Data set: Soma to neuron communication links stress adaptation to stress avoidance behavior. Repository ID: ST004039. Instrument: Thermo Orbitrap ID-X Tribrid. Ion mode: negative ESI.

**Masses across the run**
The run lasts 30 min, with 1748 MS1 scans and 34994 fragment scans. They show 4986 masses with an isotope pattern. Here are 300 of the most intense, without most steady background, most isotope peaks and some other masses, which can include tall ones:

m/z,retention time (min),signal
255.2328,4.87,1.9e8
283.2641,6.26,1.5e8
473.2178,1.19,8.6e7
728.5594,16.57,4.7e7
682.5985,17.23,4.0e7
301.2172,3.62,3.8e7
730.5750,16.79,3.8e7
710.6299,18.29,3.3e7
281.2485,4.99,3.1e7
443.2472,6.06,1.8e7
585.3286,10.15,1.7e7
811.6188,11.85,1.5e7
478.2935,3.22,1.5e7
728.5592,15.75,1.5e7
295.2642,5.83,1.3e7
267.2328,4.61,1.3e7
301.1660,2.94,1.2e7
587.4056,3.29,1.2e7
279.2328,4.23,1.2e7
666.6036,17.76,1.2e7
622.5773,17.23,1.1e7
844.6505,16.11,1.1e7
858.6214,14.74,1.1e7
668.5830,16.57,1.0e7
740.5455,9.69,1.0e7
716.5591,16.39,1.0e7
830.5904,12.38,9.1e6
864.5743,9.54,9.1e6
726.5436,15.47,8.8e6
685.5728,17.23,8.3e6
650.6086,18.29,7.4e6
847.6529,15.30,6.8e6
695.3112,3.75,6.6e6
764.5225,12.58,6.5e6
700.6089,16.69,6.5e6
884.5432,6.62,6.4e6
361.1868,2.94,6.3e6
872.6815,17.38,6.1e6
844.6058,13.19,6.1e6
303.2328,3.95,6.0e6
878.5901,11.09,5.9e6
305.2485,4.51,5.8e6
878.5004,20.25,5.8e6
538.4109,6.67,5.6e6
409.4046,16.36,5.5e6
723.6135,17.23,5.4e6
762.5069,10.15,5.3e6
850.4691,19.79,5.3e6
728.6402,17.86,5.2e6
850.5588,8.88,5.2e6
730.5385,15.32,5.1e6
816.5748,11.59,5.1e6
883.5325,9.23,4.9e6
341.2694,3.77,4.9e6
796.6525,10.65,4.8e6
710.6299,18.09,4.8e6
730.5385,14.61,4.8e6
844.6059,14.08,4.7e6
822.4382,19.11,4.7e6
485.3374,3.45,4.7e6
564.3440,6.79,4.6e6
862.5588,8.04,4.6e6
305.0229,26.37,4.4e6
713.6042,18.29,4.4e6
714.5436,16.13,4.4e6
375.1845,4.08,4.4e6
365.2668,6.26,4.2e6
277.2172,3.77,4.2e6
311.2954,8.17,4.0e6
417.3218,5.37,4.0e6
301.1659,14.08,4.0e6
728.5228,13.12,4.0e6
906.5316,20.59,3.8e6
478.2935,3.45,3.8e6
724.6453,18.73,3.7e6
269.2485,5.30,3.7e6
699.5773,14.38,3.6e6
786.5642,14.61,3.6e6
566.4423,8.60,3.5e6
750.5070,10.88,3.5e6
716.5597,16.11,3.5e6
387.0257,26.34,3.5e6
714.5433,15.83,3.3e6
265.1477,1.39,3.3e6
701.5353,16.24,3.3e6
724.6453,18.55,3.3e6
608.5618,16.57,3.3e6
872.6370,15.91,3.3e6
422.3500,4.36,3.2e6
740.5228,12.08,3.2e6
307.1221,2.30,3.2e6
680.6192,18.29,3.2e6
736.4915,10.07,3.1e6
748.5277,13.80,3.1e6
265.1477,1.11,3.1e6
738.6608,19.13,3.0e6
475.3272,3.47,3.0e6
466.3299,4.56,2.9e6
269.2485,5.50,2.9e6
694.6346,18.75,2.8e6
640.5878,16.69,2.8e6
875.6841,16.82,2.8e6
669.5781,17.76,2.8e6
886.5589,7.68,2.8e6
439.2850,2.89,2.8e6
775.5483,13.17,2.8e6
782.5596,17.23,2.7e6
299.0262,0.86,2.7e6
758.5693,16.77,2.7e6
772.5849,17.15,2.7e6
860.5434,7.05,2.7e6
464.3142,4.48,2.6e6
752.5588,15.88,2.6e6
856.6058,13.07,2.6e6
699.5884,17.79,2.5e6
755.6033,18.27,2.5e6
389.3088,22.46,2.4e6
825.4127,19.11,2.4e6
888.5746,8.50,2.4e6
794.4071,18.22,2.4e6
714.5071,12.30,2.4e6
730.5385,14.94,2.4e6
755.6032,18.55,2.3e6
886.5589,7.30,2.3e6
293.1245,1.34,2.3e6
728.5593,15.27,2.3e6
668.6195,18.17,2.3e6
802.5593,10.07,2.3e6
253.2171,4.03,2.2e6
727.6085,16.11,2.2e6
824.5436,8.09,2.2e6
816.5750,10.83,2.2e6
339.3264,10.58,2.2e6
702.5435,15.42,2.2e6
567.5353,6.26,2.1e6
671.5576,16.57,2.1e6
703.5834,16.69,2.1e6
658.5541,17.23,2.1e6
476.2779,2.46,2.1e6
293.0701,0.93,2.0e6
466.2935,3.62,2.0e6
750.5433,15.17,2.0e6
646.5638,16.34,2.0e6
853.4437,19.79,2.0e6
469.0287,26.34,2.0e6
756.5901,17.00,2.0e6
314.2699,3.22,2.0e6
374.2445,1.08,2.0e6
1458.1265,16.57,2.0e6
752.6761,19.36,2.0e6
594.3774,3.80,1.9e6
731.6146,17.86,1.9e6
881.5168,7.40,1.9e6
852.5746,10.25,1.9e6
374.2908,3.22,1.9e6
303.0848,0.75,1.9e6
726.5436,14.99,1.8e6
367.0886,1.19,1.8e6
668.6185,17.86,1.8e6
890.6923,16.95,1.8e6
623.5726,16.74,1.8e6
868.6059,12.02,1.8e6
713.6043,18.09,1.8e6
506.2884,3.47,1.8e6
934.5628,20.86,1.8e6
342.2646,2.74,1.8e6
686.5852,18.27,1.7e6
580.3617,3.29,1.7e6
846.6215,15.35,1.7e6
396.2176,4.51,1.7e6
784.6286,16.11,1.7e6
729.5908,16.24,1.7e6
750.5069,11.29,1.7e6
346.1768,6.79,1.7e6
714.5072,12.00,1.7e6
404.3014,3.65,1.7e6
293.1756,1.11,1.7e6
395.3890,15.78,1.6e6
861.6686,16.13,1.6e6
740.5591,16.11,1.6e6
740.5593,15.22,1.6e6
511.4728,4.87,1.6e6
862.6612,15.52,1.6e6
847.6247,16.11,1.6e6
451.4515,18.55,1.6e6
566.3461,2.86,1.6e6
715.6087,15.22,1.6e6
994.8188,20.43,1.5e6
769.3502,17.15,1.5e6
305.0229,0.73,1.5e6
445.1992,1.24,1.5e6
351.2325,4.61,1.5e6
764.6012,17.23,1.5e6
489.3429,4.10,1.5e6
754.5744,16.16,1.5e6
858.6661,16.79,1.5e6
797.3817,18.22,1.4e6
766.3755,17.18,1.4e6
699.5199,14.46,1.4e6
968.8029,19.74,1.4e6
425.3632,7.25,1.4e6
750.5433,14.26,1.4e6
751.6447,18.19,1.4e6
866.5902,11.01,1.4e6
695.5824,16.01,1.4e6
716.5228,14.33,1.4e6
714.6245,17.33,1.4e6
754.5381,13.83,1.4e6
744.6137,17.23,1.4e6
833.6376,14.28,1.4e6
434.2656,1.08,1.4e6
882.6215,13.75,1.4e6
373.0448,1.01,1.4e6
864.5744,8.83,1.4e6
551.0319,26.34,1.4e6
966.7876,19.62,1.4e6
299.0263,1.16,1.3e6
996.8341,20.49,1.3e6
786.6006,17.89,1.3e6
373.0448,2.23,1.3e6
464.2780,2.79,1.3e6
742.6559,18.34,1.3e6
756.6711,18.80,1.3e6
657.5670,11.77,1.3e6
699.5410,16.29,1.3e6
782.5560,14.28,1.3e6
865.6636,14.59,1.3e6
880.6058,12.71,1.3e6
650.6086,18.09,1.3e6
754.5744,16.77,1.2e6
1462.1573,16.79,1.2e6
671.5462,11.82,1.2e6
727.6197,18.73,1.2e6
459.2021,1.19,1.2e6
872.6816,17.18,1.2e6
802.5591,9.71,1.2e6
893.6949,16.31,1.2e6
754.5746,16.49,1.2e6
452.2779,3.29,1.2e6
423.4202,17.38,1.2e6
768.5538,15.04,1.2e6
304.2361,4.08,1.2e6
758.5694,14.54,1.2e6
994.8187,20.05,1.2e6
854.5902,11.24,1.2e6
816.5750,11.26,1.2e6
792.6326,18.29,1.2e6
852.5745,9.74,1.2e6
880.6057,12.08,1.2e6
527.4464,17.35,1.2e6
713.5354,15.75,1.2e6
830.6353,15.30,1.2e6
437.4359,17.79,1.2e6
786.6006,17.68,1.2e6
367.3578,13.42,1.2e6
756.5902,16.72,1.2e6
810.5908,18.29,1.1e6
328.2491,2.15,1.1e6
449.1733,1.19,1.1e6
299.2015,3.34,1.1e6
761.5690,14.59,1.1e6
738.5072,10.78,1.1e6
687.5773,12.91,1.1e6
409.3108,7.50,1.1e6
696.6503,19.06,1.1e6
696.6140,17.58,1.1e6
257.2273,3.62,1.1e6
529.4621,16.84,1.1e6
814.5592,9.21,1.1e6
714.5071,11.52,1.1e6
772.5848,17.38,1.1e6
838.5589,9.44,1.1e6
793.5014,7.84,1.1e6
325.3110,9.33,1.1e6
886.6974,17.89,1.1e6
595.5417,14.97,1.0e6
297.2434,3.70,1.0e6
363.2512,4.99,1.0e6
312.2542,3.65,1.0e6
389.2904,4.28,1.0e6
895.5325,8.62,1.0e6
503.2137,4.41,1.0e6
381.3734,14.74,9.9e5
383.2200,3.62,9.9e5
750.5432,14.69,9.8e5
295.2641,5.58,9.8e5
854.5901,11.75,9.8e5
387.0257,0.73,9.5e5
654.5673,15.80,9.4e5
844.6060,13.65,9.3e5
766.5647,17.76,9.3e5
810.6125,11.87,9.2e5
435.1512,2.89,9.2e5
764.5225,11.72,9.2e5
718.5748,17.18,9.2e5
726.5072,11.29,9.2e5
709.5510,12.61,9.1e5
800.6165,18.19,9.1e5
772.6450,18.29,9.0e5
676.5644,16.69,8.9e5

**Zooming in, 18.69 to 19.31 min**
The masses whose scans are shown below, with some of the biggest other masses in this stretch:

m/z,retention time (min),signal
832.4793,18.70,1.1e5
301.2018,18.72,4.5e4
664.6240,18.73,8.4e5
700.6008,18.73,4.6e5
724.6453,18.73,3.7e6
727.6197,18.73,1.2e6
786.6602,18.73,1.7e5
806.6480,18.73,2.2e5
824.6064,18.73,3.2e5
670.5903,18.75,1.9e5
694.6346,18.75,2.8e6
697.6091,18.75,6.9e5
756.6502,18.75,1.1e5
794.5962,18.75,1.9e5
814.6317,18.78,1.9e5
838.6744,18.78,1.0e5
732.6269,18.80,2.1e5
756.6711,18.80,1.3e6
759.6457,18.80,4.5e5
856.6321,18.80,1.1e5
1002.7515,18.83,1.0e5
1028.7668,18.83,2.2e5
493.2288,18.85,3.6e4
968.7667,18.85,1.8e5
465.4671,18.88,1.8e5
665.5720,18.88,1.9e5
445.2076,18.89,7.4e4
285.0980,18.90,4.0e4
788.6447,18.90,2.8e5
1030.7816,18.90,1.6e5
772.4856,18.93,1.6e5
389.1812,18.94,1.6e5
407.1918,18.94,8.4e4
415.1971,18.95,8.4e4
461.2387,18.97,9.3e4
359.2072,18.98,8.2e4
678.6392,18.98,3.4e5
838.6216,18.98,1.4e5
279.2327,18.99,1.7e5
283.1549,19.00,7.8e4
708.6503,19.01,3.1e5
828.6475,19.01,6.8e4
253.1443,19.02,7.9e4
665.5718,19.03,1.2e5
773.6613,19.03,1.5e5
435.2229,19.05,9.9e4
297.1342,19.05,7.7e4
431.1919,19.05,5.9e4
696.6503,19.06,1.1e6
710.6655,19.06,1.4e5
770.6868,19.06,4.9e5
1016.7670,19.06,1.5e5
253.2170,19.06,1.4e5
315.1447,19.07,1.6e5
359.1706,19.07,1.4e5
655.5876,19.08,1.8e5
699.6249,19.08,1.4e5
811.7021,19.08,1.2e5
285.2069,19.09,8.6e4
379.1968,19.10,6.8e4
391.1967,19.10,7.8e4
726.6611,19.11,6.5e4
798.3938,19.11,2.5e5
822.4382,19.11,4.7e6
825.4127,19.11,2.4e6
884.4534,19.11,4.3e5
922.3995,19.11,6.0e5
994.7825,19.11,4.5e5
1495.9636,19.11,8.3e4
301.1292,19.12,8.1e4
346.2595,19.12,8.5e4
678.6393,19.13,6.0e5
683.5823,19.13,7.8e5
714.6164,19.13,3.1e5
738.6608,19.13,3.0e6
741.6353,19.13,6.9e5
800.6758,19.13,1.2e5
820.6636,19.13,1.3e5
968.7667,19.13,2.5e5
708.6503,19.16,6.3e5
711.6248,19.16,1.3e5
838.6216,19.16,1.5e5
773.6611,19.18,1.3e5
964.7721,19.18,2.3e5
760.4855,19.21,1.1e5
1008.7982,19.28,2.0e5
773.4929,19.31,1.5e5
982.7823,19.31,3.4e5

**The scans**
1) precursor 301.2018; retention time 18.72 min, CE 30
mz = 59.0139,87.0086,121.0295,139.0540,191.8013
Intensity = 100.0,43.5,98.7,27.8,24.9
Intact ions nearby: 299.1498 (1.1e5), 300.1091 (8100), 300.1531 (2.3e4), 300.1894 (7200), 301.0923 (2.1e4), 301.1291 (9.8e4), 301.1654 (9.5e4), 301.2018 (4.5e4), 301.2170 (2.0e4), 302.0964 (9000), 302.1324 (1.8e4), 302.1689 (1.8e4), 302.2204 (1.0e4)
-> Tentative composition C16H29O5-. The spectrum may be mixed.
Peak assignments:
- 121.0295: C7H5O2-
- 87.0086: C3H3O3-
- 59.0139: C2H3O2-

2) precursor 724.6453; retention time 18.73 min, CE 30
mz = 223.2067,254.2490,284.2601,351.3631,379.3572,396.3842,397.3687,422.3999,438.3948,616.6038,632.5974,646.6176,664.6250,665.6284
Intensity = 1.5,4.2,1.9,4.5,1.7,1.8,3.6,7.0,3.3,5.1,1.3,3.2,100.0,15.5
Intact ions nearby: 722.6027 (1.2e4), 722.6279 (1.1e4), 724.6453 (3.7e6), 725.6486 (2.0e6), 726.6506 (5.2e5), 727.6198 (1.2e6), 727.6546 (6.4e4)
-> C44H86NO6-; most likely C42H83NO4 as [M+CH3COO]-. No structure assigned. Class: Sphingolipids.
Peak assignments:
- 664.6250: C42H82NO4- (loss of C2H4O2)
- 616.6038: C41H78NO2-
- 422.3999: C27H52NO2-
- 351.3631: C24H47O-
- 254.2490: C16H32NO-

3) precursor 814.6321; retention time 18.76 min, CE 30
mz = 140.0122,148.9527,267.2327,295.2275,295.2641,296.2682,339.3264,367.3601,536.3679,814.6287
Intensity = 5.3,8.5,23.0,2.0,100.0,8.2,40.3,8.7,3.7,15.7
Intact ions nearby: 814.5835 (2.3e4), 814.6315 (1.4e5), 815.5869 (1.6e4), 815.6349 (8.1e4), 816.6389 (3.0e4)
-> The fragments point to phosphatidylethanolamine: PE 19:1_22:0, C46H90NO8P, [M-H]-.
Peak assignments:
- 814.6287: C46H89NO8P- (precursor)
- 339.3264: C22H43O2-
- 295.2641: C19H35O2-
- 267.2327: C17H31O2-
- 140.0122: C2H7NO4P-

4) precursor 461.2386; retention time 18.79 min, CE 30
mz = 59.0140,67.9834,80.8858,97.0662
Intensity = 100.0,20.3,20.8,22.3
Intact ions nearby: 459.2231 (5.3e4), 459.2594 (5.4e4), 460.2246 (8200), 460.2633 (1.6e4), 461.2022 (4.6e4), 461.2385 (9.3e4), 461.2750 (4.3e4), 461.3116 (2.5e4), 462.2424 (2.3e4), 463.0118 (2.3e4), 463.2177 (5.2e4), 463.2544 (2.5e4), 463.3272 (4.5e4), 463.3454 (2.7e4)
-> Composition C22H37O10-; not identified further.
Peak assignments:
- 97.0662: C6H9O-
- 59.0140: C2H3O2-

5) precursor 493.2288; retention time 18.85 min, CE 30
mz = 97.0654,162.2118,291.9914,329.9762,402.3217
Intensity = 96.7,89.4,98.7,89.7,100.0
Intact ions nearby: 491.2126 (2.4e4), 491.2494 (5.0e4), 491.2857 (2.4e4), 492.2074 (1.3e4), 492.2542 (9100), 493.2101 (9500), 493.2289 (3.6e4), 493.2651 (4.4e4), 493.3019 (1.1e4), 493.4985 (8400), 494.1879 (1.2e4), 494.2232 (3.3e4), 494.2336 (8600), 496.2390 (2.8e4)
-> Tentative composition C22H37O12-. This ion alone may not settle the call. Some main peaks are unassigned, so the spectrum may be mixed. The spectrum may be mixed.

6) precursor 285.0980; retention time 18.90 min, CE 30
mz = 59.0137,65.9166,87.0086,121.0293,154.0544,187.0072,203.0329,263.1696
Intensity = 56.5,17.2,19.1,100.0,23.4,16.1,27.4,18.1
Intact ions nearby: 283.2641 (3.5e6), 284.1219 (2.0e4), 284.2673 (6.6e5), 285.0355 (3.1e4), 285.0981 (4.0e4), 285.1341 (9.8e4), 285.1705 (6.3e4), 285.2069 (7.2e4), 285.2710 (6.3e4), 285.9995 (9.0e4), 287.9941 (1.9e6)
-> Candidate ion formulas, none certain: C13H17O7- 0.49. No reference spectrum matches. The spectrum may be mixed.

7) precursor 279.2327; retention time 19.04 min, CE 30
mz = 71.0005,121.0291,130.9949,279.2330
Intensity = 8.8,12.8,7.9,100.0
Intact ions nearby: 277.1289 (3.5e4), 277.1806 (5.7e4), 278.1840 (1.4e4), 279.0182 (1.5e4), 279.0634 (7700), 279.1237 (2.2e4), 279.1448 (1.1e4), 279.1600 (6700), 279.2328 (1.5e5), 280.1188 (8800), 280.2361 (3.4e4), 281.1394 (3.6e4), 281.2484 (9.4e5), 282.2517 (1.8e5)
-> Tentative composition C18H31O2-. This ion alone may not settle the call.

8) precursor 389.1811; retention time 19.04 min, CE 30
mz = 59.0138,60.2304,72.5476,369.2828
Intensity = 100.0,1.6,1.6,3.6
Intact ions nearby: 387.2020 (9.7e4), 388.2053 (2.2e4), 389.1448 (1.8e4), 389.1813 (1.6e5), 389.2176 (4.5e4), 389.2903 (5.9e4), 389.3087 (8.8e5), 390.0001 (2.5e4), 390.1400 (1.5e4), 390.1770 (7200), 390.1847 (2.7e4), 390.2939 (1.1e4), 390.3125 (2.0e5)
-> Tentative composition C18H29O9-. The spectrum may be mixed.
Peak assignments:
- 59.0138: C2H3O2-

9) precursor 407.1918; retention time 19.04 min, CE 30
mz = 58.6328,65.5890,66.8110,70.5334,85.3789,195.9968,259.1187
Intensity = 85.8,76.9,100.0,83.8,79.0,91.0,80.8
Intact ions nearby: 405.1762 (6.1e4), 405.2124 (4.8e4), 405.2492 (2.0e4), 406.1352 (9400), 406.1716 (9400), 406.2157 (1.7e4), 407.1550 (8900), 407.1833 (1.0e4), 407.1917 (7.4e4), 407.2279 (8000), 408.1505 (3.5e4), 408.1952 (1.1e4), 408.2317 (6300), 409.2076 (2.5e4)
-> Tentative composition C18H31O10-. A better scan would help confirm this. Some main peaks are unassigned, so the spectrum may be mixed.

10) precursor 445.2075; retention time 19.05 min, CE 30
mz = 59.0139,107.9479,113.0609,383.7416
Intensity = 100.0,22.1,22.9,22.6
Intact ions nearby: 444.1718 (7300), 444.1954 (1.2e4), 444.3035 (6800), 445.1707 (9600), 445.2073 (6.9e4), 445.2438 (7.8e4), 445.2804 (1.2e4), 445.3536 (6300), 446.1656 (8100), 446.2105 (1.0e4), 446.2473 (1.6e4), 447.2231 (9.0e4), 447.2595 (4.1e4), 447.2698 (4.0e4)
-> Tentative composition C21H33O10-. This ion alone may not settle the call. The spectrum may be mixed.
Peak assignments:
- 113.0609: C6H9O2-
- 59.0139: C2H3O2-

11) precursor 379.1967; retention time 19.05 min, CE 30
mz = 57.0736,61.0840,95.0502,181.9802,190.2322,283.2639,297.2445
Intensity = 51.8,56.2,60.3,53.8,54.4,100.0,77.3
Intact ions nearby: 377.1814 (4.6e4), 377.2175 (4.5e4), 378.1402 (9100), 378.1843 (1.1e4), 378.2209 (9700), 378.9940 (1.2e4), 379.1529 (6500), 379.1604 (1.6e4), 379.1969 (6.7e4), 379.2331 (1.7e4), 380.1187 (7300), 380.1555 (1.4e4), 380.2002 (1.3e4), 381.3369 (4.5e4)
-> Tentative composition C17H31O9-. A better scan would help confirm this. Some main peaks are unassigned, so the spectrum may be mixed.

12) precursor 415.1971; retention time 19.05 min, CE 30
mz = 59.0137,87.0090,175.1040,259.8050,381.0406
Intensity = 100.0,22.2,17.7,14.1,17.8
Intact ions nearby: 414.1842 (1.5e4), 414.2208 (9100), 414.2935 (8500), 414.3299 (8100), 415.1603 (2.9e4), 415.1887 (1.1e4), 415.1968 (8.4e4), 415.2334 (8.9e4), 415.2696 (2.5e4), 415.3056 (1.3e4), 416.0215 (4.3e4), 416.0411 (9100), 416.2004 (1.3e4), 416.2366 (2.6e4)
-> Composition C20H31O9-; not identified further. A better scan would help confirm this. The spectrum may be mixed.
Peak assignments:
- 87.0090: C3H3O3-
- 59.0137: C2H3O2-

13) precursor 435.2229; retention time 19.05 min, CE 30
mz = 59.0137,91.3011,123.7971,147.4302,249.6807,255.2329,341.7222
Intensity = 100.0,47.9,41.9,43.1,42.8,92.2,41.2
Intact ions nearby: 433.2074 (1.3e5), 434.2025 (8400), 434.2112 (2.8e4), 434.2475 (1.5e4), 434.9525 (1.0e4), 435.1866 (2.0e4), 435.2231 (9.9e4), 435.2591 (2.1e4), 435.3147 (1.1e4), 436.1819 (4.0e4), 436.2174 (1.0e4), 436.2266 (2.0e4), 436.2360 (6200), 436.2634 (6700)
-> Tentative composition C20H35O10-. A better scan would help confirm this. Some main peaks are unassigned, so the spectrum may be mixed.

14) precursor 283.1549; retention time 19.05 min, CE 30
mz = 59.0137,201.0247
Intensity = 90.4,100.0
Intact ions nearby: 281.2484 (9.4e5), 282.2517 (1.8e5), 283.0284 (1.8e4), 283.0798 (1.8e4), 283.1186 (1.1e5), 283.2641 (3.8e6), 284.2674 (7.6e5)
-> Composition C15H23O5-; not identified further. This ion alone may not settle the call. The spectrum may be mixed.

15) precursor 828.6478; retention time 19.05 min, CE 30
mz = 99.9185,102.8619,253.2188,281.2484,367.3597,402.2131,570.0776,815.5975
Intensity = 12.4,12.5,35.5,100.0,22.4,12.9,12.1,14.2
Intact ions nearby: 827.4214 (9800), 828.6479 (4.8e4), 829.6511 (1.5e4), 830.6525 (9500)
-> Likely the lipid PE 42:1 (C47H92NO8P, [M-H]-).

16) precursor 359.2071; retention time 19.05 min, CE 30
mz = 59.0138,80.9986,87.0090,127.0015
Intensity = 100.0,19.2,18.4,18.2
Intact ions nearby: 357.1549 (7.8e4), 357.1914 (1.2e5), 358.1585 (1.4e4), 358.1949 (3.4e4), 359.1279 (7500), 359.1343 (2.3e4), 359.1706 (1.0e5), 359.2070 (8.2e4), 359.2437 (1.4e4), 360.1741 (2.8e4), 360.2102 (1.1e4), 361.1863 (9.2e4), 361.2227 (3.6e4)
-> Tentative composition C18H31O7-. The spectrum may be mixed.
Peak assignments:
- 87.0090: C3H3O3-
- 80.9986: C4HO2-
- 59.0138: C2H3O2-

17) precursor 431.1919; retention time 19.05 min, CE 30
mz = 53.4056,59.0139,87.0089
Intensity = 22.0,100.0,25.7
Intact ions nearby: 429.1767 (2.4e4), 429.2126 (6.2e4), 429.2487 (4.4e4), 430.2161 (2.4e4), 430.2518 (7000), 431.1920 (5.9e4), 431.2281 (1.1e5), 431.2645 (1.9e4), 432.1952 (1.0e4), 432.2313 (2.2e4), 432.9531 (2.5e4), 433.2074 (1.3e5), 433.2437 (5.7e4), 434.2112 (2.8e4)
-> Tentative composition C20H31O10-. A better scan would help confirm this. The spectrum may be mixed.
Peak assignments:
- 87.0089: C3H3O3-
- 59.0139: C2H3O2-

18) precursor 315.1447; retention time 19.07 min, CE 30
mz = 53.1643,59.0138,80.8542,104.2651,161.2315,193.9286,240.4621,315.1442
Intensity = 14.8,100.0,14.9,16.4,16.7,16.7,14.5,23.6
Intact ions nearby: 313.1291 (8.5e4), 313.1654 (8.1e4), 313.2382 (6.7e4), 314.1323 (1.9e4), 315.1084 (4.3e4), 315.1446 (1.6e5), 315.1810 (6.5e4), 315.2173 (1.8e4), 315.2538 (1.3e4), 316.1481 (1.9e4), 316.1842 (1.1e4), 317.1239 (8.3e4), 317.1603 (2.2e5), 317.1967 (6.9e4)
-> Tentative composition C15H23O7-. A better scan would help confirm this.
Peak assignments:
- 315.1442: C15H23O7- (precursor)
- 59.0138: C2H3O2-

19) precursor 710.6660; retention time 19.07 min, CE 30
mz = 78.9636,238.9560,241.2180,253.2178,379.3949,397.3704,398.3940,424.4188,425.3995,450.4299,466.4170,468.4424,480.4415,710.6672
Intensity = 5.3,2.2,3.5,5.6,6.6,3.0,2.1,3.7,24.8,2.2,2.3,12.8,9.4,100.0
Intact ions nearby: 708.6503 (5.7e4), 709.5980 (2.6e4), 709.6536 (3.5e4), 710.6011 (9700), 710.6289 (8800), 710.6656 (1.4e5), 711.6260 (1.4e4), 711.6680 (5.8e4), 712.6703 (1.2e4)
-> C44H88NO5-; most likely C44H89NO5 as [M-H]-. No structure assigned. Class: Sphingolipids.
Peak assignments:
- 710.6672: C44H88NO5- (precursor)
- 480.4415: C30H58NO3-
- 468.4424: C29H58NO3-
- 425.3995: C27H53O3-
- 379.3949: C26H51O-
- 253.2178: C16H29O2-
- 241.2180: C15H29O2-

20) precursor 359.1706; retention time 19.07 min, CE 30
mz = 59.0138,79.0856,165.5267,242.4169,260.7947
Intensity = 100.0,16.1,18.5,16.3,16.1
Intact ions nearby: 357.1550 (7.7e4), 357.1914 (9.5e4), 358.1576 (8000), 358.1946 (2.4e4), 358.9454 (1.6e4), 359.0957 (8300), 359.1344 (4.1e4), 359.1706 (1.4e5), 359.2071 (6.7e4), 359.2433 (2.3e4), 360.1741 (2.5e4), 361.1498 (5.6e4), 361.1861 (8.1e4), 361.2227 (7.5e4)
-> Composition C17H27O8-; not identified further. The spectrum may be mixed.
Peak assignments:
- 59.0138: C2H3O2-

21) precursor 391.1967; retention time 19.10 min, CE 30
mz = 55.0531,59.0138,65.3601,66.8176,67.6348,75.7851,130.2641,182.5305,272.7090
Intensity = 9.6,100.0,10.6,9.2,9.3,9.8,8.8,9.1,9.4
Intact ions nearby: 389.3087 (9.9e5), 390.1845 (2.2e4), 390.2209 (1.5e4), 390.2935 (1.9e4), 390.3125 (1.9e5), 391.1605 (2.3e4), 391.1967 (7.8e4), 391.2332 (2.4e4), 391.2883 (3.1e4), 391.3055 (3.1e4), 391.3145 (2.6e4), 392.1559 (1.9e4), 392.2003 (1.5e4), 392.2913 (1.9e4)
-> Composition C18H31O9-; not identified further. The spectrum may be mixed.
Peak assignments:
- 59.0138: C2H3O2-

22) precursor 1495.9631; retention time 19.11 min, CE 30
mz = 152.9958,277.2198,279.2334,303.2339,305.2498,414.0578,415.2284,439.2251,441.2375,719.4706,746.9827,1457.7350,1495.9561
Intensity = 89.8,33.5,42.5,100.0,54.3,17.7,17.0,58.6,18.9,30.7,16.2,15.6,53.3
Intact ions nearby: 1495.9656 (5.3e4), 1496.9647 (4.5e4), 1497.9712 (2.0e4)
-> Tentative composition C85H141O17P2-.

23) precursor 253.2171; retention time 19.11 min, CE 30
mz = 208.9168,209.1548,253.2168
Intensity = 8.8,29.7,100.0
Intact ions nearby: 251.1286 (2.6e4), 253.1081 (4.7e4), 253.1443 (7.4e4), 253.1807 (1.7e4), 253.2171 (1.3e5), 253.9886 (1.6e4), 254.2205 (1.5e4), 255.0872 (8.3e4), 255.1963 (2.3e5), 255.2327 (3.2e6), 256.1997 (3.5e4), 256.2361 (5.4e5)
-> Composition C16H29O2-; not identified further. A better scan would help confirm this. The spectrum may be mixed.
Peak assignments:
- 253.2168: C16H29O2- (precursor)
- 209.1548: C13H21O2- (loss of C3H8)

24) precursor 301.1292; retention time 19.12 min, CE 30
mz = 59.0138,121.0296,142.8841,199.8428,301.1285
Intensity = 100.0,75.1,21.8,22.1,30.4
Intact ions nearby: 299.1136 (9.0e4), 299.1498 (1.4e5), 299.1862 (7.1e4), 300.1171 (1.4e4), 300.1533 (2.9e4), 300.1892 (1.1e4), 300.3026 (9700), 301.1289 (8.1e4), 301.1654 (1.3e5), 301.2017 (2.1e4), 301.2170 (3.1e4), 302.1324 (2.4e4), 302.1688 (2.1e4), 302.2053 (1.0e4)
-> Tentative composition C14H21O7-. The spectrum may be mixed.
Peak assignments:
- 301.1285: C14H21O7- (precursor)
- 121.0296: C7H5O2-
- 59.0138: C2H3O2-

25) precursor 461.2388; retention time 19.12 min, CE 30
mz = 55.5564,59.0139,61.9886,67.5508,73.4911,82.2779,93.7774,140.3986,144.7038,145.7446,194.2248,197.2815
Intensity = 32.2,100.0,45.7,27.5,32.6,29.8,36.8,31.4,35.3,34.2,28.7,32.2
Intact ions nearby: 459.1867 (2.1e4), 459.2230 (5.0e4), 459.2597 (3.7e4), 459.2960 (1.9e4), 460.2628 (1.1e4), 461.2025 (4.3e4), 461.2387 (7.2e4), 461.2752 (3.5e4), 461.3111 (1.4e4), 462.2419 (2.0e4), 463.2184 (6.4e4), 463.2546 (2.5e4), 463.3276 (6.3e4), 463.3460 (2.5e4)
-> Composition C22H37O10-; not identified further. A better scan would help confirm this. Some main peaks are unassigned, so the spectrum may be mixed. The spectrum may be mixed.

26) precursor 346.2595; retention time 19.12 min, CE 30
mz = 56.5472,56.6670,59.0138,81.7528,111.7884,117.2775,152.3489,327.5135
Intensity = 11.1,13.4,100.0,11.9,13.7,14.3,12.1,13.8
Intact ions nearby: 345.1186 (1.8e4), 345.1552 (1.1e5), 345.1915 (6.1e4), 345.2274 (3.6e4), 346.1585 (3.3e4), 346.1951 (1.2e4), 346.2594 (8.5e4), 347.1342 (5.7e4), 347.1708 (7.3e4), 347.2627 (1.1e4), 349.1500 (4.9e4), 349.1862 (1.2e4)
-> Composition C18H36NO5-; not identified further. A better scan would help confirm this.
Peak assignments:
- 59.0138: C2H3O2-

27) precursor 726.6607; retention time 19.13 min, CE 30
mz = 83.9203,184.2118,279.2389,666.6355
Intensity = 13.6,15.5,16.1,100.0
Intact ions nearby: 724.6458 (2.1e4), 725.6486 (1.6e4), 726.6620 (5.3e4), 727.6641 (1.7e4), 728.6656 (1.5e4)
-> Tentative composition C44H88NO6-.

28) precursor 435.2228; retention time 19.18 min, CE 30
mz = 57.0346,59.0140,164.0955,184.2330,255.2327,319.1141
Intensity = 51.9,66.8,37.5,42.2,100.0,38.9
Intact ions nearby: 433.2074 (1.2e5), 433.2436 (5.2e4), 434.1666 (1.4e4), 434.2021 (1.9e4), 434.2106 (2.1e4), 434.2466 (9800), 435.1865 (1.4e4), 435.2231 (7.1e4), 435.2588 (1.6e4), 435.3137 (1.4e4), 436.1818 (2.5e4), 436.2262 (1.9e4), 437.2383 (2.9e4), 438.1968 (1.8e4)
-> Tentative composition C20H35O10-. A better scan would help confirm this.
Peak assignments:
- 255.2327: C16H31O2-
- 59.0140: C2H3O2-
- 57.0346: C3H5O-

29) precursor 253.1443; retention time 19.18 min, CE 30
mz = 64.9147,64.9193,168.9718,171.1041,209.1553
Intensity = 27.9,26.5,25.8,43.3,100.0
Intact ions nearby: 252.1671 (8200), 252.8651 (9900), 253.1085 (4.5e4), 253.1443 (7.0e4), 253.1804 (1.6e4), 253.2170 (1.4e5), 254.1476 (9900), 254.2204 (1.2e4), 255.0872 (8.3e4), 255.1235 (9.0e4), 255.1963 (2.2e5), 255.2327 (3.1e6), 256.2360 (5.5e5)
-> C14H21O4-; most likely C14H22O4 as [M-H]-. No structure assigned. The spectrum may be mixed.

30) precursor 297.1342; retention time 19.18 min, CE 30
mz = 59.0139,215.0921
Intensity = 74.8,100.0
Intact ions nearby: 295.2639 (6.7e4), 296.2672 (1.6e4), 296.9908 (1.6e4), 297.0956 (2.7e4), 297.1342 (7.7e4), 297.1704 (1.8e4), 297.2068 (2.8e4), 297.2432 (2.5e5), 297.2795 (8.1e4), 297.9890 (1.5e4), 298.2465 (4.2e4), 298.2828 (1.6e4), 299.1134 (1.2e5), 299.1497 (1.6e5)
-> Tentative composition C15H21O6-. The spectrum may be mixed.
Peak assignments:
- 215.0921: C10H15O5- (loss of C5H6O)
- 59.0139: C2H3O2-

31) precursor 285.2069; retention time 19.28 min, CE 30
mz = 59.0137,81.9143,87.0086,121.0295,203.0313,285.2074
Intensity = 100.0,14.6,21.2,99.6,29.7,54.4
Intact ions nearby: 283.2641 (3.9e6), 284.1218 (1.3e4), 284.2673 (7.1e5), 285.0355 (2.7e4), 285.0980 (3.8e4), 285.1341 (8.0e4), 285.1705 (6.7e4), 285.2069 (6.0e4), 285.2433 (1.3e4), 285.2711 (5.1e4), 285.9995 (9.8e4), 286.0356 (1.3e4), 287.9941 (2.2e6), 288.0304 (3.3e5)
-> Composition C16H29O4-; not identified further.
Peak assignments:
- 285.2074: C16H29O4- (precursor)
- 121.0295: C7H5O2-
- 87.0086: C3H3O3-
- 59.0137: C2H3O2-

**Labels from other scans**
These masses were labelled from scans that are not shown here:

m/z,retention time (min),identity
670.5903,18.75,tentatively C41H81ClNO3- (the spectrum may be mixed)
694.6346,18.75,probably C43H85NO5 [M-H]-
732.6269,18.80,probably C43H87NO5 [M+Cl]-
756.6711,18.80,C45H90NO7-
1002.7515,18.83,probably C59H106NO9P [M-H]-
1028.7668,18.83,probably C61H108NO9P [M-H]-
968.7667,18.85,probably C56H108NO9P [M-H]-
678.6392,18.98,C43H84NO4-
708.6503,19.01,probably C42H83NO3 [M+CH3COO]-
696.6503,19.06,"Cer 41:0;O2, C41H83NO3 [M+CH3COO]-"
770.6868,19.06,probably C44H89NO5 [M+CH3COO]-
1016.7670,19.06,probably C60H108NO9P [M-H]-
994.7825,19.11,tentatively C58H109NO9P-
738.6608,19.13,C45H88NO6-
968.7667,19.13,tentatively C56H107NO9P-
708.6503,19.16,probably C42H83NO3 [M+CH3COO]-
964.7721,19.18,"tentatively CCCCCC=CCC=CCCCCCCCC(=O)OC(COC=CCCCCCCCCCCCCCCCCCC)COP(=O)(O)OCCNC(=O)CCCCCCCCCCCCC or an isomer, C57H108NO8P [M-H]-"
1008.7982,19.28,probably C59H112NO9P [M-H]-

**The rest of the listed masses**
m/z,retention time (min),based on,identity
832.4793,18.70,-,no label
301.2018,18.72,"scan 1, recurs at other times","tentatively C16H29O5- (the spectrum may be mixed) (perhaps background, or a peak's tail)"
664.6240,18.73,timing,probably [M-H]- of the molecule that gives 724.6453 (C42H83NO4)
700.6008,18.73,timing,probably [M+Cl]- of the molecule that gives 724.6453 (C42H83NO4)
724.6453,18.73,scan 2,probably C42H83NO4 [M+CH3COO]-
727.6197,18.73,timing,probably [M+NO3]- of the molecule that gives 724.6453 (C42H83NO4)
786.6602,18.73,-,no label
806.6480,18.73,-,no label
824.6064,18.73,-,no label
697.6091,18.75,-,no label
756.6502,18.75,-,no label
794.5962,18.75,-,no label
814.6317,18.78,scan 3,"PE 19:1_22:0, C46H90NO8P [M-H]-"
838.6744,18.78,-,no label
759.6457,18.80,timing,probably [M+NO3]- of the molecule that gives 732.6269 (C43H87NO5)
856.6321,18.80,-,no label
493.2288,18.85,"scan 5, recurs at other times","tentatively C22H37O12- (the spectrum may be mixed) (perhaps background, or a peak's tail)"
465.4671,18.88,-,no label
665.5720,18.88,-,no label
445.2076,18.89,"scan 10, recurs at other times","tentatively C21H33O10- (the spectrum may be mixed) (perhaps background, or a peak's tail)"
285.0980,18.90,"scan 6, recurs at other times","no label (perhaps background, or a peak's tail)"
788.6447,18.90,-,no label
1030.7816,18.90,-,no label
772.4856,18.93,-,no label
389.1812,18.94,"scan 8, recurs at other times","tentatively C18H29O9- (the spectrum may be mixed) (perhaps background, or a peak's tail)"
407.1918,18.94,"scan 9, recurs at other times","tentatively C18H31O10- (the spectrum may be mixed) (perhaps background, or a peak's tail)"
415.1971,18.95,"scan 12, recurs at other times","probably C20H31O9- (the spectrum may be mixed) (perhaps background, or a peak's tail)"
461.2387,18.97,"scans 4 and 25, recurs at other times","C22H37O10- (perhaps background, or a peak's tail)"
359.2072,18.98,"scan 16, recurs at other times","tentatively C18H31O7- (the spectrum may be mixed) (perhaps background, or a peak's tail)"
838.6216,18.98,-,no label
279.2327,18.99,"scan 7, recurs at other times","tentatively C18H31O2- (perhaps background, or a peak's tail)"
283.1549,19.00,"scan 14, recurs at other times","probably C15H23O5- (the spectrum may be mixed) (perhaps background, or a peak's tail)"
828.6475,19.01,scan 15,"likely PE 42:1, C47H92NO8P [M-H]-"
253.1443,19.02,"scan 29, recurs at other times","probably C14H22O4 [M-H]- (the spectrum may be mixed) (perhaps background, or a peak's tail)"
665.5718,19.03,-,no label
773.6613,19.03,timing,probably [M+NO3]- of the molecule that gives 710.6655 (C44H89NO5)
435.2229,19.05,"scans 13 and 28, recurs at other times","tentatively C20H35O10- (the spectrum may be mixed) (perhaps background, or a peak's tail)"
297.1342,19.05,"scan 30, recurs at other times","tentatively C15H21O6- (the spectrum may be mixed) (perhaps background, or a peak's tail)"
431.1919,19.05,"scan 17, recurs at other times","tentatively C20H31O10- (the spectrum may be mixed) (perhaps background, or a peak's tail)"
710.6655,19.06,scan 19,probably C44H89NO5 [M-H]-
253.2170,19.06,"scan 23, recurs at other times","probably C16H29O2- (the spectrum may be mixed) (perhaps background, or a peak's tail)"
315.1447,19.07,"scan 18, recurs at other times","tentatively C15H23O7- (perhaps background, or a peak's tail)"
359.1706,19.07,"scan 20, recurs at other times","C17H27O8- (the spectrum may be mixed) (perhaps background, or a peak's tail)"
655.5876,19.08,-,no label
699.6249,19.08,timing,probably [M+NO3]- of the molecule that gives 696.6503 (Cer 41:0;O2)
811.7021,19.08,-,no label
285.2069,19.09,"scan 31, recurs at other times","C16H29O4- (perhaps background, or a peak's tail)"
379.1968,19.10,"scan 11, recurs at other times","tentatively C17H31O9- (the spectrum may be mixed) (perhaps background, or a peak's tail)"
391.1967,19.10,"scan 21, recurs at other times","C18H31O9- (the spectrum may be mixed) (perhaps background, or a peak's tail)"
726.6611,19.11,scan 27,tentatively C44H88NO6-
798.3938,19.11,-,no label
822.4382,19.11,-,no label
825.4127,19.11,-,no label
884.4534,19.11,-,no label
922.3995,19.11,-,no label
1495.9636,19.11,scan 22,tentatively C85H141O17P2-
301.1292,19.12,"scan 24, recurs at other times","tentatively C14H21O7- (the spectrum may be mixed) (perhaps background, or a peak's tail)"
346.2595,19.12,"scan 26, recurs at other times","probably C18H36NO5- (perhaps background, or a peak's tail)"
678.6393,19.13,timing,probably [M-H]- of the molecule that gives 738.6608 (C43H85NO4)
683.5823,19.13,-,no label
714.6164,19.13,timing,probably [M+Cl]- of the molecule that gives 738.6608 (C43H85NO4)
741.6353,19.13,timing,probably [M+NO3]- of the molecule that gives 738.6608 (C43H85NO4)
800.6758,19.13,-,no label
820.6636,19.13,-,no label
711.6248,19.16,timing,probably [M+NO3]- of the molecule that gives 708.6503 (C42H83NO3)
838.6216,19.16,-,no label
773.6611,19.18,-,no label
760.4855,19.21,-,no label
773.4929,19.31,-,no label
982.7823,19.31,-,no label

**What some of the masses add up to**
- At 18.73 min, 4 masses probably come from one molecule, C42H83NO4: 724.6453 [M+CH3COO]-, 664.6240 [M-H]-, 700.6008 [M+Cl]- and 727.6197 [M+NO3]-.
- At 18.80 min, 2 masses probably come from one molecule, C43H87NO5: 732.6269 [M+Cl]- and 759.6457 [M+NO3]-.
- At 19.06 min, 2 masses probably come from one molecule, Cer 41:0;O2 (C41H83NO3): 696.6503 [M+CH3COO]- and 699.6249 [M+NO3]-.
- At 19.06 min, 2 masses probably come from one molecule, C44H89NO5: 710.6655 [M-H]- and 773.6613 [M+NO3]-.
- At 19.13 min, 4 masses probably come from one molecule, C43H85NO4: 738.6608 [M+CH3COO]-, 678.6393 [M-H]-, 714.6164 [M+Cl]- and 741.6353 [M+NO3]-.
- At 19.16 min, 2 masses probably come from one molecule, C42H83NO3: 708.6503 [M+CH3COO]- and 711.6248 [M+NO3]-.